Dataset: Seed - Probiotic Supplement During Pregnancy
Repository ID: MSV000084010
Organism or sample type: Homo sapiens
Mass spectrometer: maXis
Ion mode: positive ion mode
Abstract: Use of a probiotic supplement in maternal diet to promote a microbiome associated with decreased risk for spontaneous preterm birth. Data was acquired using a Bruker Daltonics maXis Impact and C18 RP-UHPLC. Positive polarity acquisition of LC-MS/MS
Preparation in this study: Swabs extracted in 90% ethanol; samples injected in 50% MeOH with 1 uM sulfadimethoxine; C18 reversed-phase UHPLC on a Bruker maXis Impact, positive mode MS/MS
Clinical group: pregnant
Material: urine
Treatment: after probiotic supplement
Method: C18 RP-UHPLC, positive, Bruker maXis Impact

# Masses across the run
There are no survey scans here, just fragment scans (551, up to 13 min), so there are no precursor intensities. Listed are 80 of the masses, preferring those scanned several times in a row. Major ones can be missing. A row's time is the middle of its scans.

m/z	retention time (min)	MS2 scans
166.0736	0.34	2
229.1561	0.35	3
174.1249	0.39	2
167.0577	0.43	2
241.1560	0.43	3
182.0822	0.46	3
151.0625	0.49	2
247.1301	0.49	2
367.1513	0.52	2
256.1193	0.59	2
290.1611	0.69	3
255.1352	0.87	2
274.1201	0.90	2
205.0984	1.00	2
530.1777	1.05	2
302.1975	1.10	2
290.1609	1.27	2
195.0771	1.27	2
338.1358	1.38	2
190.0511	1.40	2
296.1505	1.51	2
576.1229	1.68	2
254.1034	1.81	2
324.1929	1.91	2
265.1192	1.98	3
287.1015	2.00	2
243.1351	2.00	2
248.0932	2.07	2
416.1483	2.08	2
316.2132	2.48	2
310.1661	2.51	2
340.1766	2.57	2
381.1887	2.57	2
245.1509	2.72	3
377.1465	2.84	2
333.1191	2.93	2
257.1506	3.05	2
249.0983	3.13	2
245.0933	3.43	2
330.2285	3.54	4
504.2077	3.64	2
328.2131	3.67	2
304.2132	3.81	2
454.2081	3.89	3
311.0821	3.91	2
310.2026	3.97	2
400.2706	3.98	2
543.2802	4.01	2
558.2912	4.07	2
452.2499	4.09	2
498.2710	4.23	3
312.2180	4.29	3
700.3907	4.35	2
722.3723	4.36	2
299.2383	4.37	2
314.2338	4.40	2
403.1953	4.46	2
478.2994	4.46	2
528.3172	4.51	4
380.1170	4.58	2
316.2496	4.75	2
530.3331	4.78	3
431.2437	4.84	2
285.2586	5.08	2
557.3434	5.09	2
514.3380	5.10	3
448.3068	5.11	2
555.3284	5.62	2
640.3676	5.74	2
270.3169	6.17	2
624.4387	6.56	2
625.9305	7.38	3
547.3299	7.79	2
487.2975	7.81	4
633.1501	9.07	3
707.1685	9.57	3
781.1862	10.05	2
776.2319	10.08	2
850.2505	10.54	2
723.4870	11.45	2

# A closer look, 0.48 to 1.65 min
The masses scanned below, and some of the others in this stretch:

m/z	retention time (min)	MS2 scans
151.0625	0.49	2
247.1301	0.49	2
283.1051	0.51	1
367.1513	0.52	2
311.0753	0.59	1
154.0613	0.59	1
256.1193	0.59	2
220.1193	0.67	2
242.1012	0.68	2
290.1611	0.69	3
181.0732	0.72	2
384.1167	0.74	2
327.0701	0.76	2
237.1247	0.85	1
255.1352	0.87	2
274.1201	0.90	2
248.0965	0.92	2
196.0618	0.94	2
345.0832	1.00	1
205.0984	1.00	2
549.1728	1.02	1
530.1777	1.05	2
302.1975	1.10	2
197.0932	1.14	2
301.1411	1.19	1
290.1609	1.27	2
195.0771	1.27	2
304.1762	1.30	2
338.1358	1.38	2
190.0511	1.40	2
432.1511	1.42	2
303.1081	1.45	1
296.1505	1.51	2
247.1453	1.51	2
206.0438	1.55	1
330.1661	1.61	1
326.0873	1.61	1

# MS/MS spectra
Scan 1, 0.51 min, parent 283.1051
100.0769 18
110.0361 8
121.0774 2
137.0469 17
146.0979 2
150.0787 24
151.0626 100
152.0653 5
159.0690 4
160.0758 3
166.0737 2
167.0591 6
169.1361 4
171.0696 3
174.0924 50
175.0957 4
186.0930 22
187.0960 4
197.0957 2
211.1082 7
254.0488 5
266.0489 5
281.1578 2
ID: Ion formula C11H15N4O5+; adduct and structure open. A better scan would help confirm this. Estimated probability 0.92.
Annotated peaks: m/z 100.0769 C5H10NO+ (loss of C6H5N3O4); m/z 110.0361 C4H4N3O+ (loss of C7H11NO4); m/z 137.0469 C5H5N4O+ (loss of C6H10O4); m/z 150.0787 C8H10N2O+•; m/z 151.0626 C6H7N4O+ (loss of C5H8O4); m/z 174.0924 C9H10N4+•; m/z 211.1082 C10H15N2O3+ (loss of CN2O2)

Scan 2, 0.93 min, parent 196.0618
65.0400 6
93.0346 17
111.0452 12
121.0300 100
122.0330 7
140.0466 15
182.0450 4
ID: Ion formula C9H10NO4+; adduct and structure open. Estimated probability 1.00.
Annotated peaks: m/z 65.0400 C5H5+ (loss of C4H5NO4); m/z 93.0346 C6H5O+ (loss of C3H5NO3); m/z 111.0452 C6H7O2+ (loss of C3H3NO2); m/z 121.0300 C7H5O2+ (loss of C2H5NO2)

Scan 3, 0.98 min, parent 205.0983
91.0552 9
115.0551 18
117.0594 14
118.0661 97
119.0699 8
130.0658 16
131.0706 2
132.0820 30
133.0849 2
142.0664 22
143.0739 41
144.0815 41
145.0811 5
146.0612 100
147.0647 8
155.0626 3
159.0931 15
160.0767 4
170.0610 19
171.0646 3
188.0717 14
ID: [M+H]+, C11H12N2O2, NC(Cc1c[nH]c2ccccc12)C(=O)O, Tryptophan [level 2].
Annotated peaks: m/z 91.0552 C7H7+ (loss of C4H6N2O2); m/z 115.0551 C9H7+ (loss of C2H6N2O2); m/z 117.0594 C8H7N+•; m/z 118.0661 C8H8N+ (loss of C3H5NO2); m/z 130.0658 C9H8N+ indolylmethyl (quinolinium); m/z 132.0820 C9H10N+ (loss of C2H3NO2); m/z 142.0664 C10H8N+ (loss of CH5NO2); m/z 143.0739 C10H9N+•; m/z 144.0815 C10H10N+ (loss of CH3NO2); m/z 146.0612 C9H8NO+ (loss of C2H5NO); m/z 159.0931 C10H11N2+ tryptophan immonium; m/z 170.0610 C11H8NO+ (loss of H2O + NH3); m/z 188.0717 C11H10NO2+ (loss of NH3)

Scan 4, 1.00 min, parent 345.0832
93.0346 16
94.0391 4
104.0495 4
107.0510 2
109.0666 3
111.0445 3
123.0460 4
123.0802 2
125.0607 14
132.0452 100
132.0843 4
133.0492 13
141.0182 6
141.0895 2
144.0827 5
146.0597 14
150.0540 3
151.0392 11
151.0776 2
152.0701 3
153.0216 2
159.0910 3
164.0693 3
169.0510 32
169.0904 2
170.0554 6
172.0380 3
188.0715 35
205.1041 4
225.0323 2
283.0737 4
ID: Best ion formula, uncertain: C14H17O10+. A better scan would help confirm this. Much of the strong signal is not assigned to this ion.

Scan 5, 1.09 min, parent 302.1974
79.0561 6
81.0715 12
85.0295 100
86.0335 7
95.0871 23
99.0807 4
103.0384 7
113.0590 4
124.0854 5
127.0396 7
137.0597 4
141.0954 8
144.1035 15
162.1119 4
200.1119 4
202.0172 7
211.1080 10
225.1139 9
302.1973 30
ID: [M+H]+ of CAR 8:1;O, C15H27NO5 (rule-based lipid annotation). The places of the oxygens and of any double bond are not determined.
Annotated peaks: m/z 81.0715 C6H9+; m/z 85.0295 C4H5O2+; m/z 95.0871 C7H11+; m/z 99.0807 C6H11O+; m/z 127.0396 C6H7O3+ (loss of C9H21NO2); m/z 144.1035 C7H14NO2+ (loss of C8H14O3); m/z 225.1139 C12H17O4+; m/z 302.1973 C15H28NO5+ precursor

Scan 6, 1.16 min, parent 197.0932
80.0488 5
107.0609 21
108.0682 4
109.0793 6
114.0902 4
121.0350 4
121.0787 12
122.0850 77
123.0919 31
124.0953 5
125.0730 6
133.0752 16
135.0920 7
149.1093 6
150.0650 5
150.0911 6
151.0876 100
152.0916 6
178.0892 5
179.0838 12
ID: Ion C9H13N2O3+, likely [M+H]+ of C9H12N2O3; structure open. Estimated probability 0.96.
Annotated peaks: m/z 107.0609 C6H7N2+ (loss of C3H6O3); m/z 122.0850 C7H10N2+•; m/z 123.0919 C7H11N2+ (loss of C2H2O3); m/z 125.0730 C6H9N2O+ (loss of C3H4O2); m/z 135.0920 C8H11N2+ (loss of CH2O3); m/z 151.0876 C8H11N2O+ (loss of CH2O2); m/z 179.0838 C9H11N2O2+ (loss of H2O)

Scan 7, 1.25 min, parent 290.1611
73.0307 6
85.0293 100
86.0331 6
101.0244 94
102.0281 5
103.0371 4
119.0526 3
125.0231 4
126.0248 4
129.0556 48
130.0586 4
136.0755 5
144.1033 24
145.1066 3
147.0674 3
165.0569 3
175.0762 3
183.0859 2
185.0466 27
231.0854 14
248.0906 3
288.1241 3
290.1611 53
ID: [M+H]+ of CAR 6:1;O2, C13H23NO6 (rule-based lipid annotation). The places of the oxygens and of any double bond are not determined.
Annotated peaks: m/z 85.0293 C4H5O2+; m/z 101.0244 C4H5O3+ (loss of C9H19NO3); m/z 129.0556 C6H9O3+ (loss of C7H15NO3); m/z 136.0755 C8H10NO+; m/z 144.1033 C7H14NO2+ (loss of C6H10O4); m/z 290.1611 C13H24NO6+ precursor

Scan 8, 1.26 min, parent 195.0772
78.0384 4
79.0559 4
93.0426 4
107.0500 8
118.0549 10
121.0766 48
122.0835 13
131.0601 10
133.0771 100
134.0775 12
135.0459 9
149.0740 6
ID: Ion C9H11N2O3+, likely [M+H]+ of C9H10N2O3; structure open. Estimated probability 0.88.
Annotated peaks: m/z 79.0559 C6H7+ (loss of C3H4N2O3); m/z 107.0500 C7H7O+ (loss of C2H4N2O2); m/z 121.0766 C7H9N2+ (loss of C2H2O3); m/z 133.0771 C8H9N2+ (loss of CH2O3); m/z 135.0459 C8H7O2+ (loss of CH4N2O)

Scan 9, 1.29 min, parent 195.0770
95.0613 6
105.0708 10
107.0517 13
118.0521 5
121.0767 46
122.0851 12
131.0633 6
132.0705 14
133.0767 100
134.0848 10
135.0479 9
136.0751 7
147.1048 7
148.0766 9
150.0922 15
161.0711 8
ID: Ion C9H11N2O3+, likely [M+H]+ of C9H10N2O3; structure open. Estimated probability 0.86.
Annotated peaks: m/z 95.0613 C5H7N2+ (loss of C4H4O3); m/z 105.0708 C8H9+ (loss of CH2N2O3); m/z 121.0767 C7H9N2+ (loss of C2H2O3); m/z 122.0851 C7H10N2+•; m/z 133.0767 C8H9N2+ (loss of CH2O3); m/z 134.0848 C8H10N2+•

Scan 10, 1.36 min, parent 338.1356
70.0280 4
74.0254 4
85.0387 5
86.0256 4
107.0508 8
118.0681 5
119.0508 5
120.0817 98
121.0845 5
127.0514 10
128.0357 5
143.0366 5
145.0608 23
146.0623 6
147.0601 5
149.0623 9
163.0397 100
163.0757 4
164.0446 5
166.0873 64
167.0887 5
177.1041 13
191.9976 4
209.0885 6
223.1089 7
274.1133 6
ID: [M+H]+ of C15H19N3O6; probably Asp-Gly-Phe, NC(CC(=O)O)C(=O)NCC(=O)NC(Cc1ccccc1)C(=O)O or a near isomer. Estimated probability 0.74.
Annotated peaks: m/z 74.0254 C2H4NO2+; m/z 107.0508 C7H7O+; m/z 119.0508 C8H7O+; m/z 120.0817 C8H10N+; m/z 127.0514 C5H7N2O2+; m/z 128.0357 C5H6NO3+; m/z 145.0608 C5H9N2O3+ (loss of C10H11NO3); m/z 163.0397 C9H7O3+ (loss of C6H13N3O3); m/z 163.0757 C10H11O2+ (loss of C5H9N3O4); m/z 166.0873 C9H12NO2+ (loss of C6H8N2O4); m/z 177.1041 C10H13N2O+ (loss of C5H7NO5); m/z 223.1089 C11H15N2O3+ (loss of C4H5NO3)

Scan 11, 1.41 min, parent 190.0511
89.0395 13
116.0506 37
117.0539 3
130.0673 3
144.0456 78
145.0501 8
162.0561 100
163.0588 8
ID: [M+H]+, C10H7NO3, c1ccc2c(=O)cc(C(=O)O)[nH]c2c1, Kynurenic acid [level 2] The isomer 1-oxo-1,2-dihydroisoquinoline-3-carboxylic acid (O=C(O)c1cc2ccccc2c(=O)[nH]1) fits about as well.
Annotated peaks: m/z 89.0395 C7H5+ (loss of C3H3NO3); m/z 116.0506 C8H6N+ (loss of C2H2O3); m/z 144.0456 C9H6NO+ (loss of CH2O2); m/z 162.0561 C9H8NO2+ (loss of CO)

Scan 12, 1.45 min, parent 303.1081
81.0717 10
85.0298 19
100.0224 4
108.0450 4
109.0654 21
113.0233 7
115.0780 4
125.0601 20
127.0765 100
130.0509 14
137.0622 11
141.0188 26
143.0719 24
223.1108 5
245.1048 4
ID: Best ion formula, uncertain: C13H19O8+. Estimated probability 0.67.
Annotated peaks: m/z 85.0298 C4H5O2+; m/z 109.0654 C7H9O+ (loss of C6H10O7); m/z 113.0233 C5H5O3+ (loss of C8H14O5); m/z 125.0601 C7H9O2+ (loss of C6H10O6); m/z 127.0765 C7H11O2+ (loss of C6H8O6); m/z 141.0188 C6H5O4+ (loss of C7H14O4); m/z 143.0719 C7H11O3+ (loss of C6H8O5); m/z 245.1048 C11H17O6+ (loss of C2H2O2)

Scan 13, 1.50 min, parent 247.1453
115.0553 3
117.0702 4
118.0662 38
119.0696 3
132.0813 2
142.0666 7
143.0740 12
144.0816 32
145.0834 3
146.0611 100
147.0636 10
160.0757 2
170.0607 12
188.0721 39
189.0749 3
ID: Ion formula C14H19N2O2+; adduct and structure open. Estimated probability 1.00. Likely class: Carboxylic acids and derivatives.
Annotated peaks: m/z 117.0702 C9H9+ (loss of C5H10N2O2); m/z 118.0662 C8H8N+ (loss of C6H11NO2); m/z 142.0666 C10H8N+ (loss of C4H11NO2); m/z 143.0740 C10H9N+•; m/z 144.0816 C10H10N+ (loss of C4H9NO2); m/z 146.0611 C9H8NO+ (loss of C5H11NO); m/z 170.0607 C11H8NO+; m/z 188.0721 C11H10NO2+ (loss of C3H9N)

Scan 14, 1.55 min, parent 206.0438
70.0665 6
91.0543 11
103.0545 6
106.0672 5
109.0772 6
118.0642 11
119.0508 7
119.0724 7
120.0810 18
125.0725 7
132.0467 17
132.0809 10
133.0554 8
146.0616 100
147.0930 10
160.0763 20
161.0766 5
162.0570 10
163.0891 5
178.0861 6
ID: Best ion formula, uncertain: C8H9NNaO4+. This ion alone may not settle the call. Much of the strong signal is not assigned to this ion.

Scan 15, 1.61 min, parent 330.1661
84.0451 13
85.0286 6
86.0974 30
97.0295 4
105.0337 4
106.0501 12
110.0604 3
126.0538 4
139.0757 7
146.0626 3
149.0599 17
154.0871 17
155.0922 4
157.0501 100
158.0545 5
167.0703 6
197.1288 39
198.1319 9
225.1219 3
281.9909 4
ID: Best ion formula, uncertain: C14H24N3O6+. A better scan would help confirm this. Estimated probability 0.86.
Annotated peaks: m/z 84.0451 C4H6NO+; m/z 85.0286 C4H5O2+; m/z 86.0974 C5H12N+; m/z 106.0501 C3H8NO3+; m/z 139.0757 C8H11O2+ (loss of C6H13N3O4); m/z 149.0599 C9H9O2+ (loss of C5H15N3O4); m/z 154.0871 C8H12NO2+ (loss of C6H12N2O4); m/z 157.0501 C7H9O4+ (loss of C7H15N3O2); m/z 197.1288 C10H17N2O2+ (loss of C4H7NO4)

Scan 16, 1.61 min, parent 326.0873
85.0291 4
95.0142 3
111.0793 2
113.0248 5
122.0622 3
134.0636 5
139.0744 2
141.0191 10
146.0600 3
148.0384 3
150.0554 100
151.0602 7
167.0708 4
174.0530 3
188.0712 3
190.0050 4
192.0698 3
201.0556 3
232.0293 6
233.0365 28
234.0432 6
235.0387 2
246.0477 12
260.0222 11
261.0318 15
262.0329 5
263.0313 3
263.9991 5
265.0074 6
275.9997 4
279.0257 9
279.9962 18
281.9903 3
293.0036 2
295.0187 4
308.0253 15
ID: Ion C14H16NO8+, likely [M+H]+ of C14H15NO8; structure open. Estimated probability 0.88. Likely class: Organooxygen compounds.
Annotated peaks: m/z 85.0291 C4H5O2+; m/z 113.0248 C5H5O3+; m/z 141.0191 C6H5O4+ (loss of C8H11NO4); m/z 150.0554 C8H8NO2+ (loss of C6H8O6); m/z 234.0432 C11H8NO5+ (loss of C3H8O3)

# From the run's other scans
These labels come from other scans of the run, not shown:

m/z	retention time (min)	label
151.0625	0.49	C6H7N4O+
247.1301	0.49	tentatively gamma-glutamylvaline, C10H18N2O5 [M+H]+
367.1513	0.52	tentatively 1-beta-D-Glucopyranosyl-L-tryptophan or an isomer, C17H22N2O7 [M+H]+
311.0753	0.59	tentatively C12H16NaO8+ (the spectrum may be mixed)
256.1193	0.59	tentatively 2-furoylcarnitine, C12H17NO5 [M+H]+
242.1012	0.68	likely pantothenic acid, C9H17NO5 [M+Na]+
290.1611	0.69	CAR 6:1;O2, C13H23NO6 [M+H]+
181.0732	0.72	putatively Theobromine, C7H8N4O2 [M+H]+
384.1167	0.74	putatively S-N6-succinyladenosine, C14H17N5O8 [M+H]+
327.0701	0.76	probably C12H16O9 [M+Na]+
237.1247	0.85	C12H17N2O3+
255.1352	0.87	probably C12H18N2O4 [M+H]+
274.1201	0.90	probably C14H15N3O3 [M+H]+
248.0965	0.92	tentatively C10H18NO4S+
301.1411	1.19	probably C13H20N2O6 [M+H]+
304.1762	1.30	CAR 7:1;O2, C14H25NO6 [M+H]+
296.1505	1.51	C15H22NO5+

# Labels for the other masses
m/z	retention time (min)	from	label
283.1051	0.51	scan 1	probably C11H15N4O5+
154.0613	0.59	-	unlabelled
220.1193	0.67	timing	probably [M+H]+ of the molecule that gives 242.1012 (likely pantothenic acid)
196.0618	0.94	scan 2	C9H10NO4+
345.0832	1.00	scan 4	tentatively C14H17O10+ (the spectrum may be mixed)
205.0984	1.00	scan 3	putatively Tryptophan, C11H12N2O2 [M+H]+
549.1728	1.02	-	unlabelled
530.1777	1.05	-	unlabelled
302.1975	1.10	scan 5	CAR 8:1;O, C15H27NO5 [M+H]+
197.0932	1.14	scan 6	probably C9H12N2O3 [M+H]+
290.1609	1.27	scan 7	CAR 6:1;O2, C13H23NO6 [M+H]+
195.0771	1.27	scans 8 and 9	probably C9H10N2O3 [M+H]+
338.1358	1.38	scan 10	likely Asp-Gly-Phe or an isomer, C15H19N3O6 [M+H]+
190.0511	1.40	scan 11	putatively Kynurenic acid or an isomer, C10H7NO3 [M+H]+
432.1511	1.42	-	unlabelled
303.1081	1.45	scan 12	tentatively C13H19O8+
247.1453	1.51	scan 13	C14H19N2O2+
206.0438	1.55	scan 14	tentatively C8H9NNaO4+ (the spectrum may be mixed)
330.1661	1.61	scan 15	tentatively C14H24N3O6+
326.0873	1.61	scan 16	probably C14H15NO8 [M+H]+

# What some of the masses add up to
- At 0.68 min, 2 masses probably come from one molecule, likely pantothenic acid (C9H17NO5): 242.1012 [M+Na]+ and 220.1193 [M+H]+.